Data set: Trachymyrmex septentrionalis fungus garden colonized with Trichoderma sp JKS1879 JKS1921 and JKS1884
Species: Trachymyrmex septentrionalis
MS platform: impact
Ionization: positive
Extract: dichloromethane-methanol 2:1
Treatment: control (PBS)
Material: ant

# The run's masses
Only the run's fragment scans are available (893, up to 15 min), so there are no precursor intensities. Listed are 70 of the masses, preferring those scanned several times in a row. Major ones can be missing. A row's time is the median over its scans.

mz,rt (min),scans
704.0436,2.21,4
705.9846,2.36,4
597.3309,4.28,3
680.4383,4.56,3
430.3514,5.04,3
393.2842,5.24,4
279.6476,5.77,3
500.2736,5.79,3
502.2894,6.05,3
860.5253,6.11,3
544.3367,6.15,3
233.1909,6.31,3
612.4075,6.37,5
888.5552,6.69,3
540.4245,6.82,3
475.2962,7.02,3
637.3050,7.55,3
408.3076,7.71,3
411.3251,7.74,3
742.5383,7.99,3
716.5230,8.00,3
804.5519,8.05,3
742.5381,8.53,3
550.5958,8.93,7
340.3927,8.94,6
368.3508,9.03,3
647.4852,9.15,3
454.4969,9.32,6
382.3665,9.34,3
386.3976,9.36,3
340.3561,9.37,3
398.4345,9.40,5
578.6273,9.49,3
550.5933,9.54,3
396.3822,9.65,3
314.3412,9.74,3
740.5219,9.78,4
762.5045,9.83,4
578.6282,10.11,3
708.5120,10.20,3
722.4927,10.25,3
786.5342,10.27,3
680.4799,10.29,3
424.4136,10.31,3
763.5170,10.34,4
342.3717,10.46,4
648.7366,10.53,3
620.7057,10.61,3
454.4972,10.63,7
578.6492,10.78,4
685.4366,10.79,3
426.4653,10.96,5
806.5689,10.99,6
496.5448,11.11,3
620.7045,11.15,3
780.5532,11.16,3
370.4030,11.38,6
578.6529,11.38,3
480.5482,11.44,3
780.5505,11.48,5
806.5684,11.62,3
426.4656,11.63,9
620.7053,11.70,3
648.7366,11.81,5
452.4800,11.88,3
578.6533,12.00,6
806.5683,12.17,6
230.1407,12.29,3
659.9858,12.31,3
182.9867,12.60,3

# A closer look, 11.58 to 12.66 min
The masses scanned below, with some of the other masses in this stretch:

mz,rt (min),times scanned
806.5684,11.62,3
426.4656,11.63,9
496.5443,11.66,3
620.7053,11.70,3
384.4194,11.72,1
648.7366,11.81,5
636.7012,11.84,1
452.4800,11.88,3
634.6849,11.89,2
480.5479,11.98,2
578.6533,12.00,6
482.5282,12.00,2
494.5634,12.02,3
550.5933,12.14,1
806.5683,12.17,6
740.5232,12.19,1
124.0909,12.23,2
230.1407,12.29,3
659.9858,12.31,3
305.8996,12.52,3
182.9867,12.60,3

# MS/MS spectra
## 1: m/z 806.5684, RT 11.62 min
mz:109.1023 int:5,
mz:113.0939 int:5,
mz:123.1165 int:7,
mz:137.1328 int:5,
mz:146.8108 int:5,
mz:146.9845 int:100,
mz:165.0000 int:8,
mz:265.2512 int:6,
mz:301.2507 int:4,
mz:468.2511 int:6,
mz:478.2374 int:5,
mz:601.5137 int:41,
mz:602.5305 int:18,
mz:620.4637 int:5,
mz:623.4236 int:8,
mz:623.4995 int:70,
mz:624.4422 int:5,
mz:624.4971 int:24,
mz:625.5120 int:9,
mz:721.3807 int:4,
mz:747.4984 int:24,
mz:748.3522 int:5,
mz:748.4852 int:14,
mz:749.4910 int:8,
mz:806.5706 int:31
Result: [M+H]+ of PC 38:6, C46H80NO8P.
Peak formulas, by exact mass: 806.5706: C46H81NO8P+ (precursor); 747.4984: C43H72O8P+ loss of C3H9N; 624.4971: C33H71NO7P+ loss of C13H10O; 624.4422: C35H63NO6P+ loss of C11H18O2; 478.2374: C25H37NO6P+; 146.9845: C4H4O4P+; 137.1328: C10H17+; 109.1023: C8H13+

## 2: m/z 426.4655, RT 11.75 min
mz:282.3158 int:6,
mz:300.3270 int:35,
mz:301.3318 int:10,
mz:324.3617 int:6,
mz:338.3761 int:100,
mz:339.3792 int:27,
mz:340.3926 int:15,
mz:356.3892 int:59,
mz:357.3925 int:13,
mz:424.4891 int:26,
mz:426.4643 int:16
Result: Ion formula probably C28H60NO+. A better scan would help confirm this.

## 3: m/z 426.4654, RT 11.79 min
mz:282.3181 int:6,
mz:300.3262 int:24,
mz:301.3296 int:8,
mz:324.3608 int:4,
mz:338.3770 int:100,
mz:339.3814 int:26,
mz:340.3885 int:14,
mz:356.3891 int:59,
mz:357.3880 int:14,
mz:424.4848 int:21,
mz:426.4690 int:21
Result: Ion formula probably C28H60NO+. A better scan would help confirm this.

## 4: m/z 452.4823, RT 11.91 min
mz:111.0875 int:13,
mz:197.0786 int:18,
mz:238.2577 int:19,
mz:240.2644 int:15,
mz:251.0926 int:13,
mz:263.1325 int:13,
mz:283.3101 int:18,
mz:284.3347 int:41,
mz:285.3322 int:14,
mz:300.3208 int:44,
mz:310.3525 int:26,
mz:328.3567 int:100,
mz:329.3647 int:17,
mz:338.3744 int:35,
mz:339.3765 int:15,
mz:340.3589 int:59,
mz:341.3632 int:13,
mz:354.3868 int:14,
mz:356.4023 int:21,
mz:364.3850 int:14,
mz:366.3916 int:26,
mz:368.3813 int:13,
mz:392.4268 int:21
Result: Ion formula probably C30H62NO+. A better scan would help confirm this.

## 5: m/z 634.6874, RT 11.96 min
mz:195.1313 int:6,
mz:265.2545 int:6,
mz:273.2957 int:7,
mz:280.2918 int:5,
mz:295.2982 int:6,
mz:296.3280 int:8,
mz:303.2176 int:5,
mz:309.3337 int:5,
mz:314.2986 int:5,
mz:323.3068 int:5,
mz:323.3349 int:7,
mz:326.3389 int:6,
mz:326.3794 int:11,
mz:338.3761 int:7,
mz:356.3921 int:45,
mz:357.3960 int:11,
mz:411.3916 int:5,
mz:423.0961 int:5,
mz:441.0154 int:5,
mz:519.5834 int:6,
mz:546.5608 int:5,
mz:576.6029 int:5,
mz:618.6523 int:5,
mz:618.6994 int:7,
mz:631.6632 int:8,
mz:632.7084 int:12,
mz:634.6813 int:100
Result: Formula candidates: C43H88NO+, score 0.13.

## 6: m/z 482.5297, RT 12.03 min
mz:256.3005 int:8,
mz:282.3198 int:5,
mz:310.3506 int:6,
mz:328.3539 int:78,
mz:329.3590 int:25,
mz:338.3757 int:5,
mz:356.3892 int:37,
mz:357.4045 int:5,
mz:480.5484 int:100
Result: Composition C32H68NO+; not identified further. A better scan would help confirm this. Much of the strong signal is not assigned to this ion.

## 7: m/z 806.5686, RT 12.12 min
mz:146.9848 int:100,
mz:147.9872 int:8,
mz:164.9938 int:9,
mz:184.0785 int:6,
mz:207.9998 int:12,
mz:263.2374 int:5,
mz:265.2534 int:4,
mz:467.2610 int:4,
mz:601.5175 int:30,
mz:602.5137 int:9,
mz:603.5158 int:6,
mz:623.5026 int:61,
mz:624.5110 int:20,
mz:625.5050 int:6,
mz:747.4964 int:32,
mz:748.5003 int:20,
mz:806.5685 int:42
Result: Ion formula probably C44H82NNaO8P+. Class: Glycerophospholipids.
Peak formulas, by exact mass: 806.5685: C44H82NNaO8P+ (precursor); 747.4964: C41H73NaO8P+ loss of C3H9N; 624.5110: C35H72NNaO4P+ loss of C9H10O4; 602.5137: C36H69NNaO4+; 601.5175: C37H70NaO4+; 265.2534: C18H33O+; 263.2374: C18H31O+; 207.9998: C3H8NNaO6P+; 164.9938: C2H7NaO5P+; 146.9848: C4H4O4P+

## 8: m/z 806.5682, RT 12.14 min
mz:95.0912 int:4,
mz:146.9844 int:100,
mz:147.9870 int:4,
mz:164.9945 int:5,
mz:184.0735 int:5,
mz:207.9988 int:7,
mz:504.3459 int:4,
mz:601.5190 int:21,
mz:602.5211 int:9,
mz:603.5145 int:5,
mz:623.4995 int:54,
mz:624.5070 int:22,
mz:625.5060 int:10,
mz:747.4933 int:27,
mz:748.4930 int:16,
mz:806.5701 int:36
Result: Ion formula probably C44H82NNaO8P+. Class: Glycerophospholipids.
Peak formulas, by exact mass: 806.5701: C44H82NNaO8P+ (precursor); 748.4930: C40H72NNaO8P+ loss of C4H10; 601.5190: C37H70NaO4+; 207.9988: C3H8NNaO6P+; 146.9844: C4H4O4P+

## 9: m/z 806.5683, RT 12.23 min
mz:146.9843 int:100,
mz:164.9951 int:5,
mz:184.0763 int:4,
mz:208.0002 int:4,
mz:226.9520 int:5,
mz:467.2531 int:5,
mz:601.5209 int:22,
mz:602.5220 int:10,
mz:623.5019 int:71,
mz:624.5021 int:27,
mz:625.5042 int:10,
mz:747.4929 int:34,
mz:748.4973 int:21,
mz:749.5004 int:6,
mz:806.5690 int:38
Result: Ion formula probably C44H82NNaO8P+. Class: Glycerophospholipids.
Peak formulas, by exact mass: 806.5690: C44H82NNaO8P+ (precursor); 208.0002: C3H8NNaO6P+; 184.0763: C12H10NO+; 146.9843: C4H4O4P+

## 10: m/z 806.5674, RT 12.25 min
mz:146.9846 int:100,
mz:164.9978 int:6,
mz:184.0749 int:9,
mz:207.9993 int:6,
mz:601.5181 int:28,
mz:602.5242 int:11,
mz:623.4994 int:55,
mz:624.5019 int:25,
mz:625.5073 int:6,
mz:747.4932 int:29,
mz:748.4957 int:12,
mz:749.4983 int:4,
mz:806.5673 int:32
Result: Ion formula probably C44H82NNaO8P+. Class: Glycerophospholipids.
Peak formulas, by exact mass: 806.5673: C44H82NNaO8P+ (precursor); 601.5181: C37H70NaO4+; 207.9993: C3H8NNaO6P+; 146.9846: C4H4O4P+

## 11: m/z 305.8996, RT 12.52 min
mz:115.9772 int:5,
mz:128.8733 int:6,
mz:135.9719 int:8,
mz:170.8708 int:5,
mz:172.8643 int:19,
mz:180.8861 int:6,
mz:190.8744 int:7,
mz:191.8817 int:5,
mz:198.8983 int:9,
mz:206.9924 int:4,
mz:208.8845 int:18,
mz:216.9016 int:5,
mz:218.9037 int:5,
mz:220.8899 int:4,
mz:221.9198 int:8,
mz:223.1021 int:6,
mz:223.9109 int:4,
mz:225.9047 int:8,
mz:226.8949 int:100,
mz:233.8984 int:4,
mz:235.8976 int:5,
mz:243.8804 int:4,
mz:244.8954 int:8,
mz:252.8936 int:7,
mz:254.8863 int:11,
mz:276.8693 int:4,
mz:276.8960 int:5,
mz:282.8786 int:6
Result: Reads as inorganic or metal-containing ion.

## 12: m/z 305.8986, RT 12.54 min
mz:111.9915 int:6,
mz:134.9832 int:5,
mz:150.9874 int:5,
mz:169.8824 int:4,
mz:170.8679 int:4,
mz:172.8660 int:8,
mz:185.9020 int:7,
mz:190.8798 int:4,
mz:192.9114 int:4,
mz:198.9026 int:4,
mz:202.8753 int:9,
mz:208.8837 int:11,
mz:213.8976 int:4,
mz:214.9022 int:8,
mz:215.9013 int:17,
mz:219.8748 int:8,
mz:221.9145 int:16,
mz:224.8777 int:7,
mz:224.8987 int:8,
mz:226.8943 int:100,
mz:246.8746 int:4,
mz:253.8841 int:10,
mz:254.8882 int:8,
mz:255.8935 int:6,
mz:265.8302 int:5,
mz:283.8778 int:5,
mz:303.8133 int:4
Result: Reads as inorganic or metal-containing ion.

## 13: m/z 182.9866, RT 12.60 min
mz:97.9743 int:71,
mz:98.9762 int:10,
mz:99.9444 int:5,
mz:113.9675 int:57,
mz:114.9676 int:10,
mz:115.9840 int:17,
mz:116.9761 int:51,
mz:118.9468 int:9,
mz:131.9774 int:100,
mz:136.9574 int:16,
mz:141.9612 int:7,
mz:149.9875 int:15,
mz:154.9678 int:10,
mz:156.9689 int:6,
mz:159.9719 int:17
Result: Reads as inorganic or metal-containing ion.

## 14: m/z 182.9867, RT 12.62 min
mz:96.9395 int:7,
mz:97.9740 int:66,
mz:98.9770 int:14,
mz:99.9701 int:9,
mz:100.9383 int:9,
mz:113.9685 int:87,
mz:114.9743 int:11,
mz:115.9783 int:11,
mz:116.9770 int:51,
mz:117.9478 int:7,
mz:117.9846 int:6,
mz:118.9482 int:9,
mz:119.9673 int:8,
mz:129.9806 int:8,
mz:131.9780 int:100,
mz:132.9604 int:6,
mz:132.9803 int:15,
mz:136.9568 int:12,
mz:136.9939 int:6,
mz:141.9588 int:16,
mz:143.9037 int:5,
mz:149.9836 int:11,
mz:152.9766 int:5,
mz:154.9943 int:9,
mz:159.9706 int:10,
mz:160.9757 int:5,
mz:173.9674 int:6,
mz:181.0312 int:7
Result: Reads as inorganic or metal-containing ion.

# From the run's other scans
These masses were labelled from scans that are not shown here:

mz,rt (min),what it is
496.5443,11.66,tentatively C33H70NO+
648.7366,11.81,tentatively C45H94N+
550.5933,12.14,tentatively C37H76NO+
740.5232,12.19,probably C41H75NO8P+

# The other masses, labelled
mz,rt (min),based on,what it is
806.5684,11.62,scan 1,"PC 38:6, C46H80NO8P [M+H]+"
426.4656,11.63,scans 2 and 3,tentatively C28H60NO+
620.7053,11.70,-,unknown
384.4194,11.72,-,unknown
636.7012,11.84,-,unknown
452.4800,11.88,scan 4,tentatively C30H62NO+
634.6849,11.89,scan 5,unknown
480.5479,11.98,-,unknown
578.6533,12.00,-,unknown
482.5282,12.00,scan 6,probably C32H68NO+ (the spectrum may be mixed)
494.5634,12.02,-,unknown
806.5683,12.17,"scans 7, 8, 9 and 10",tentatively C44H82NNaO8P+
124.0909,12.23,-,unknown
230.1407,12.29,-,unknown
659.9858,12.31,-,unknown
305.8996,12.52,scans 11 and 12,probably an inorganic or metal-containing ion
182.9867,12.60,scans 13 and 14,probably an inorganic or metal-containing ion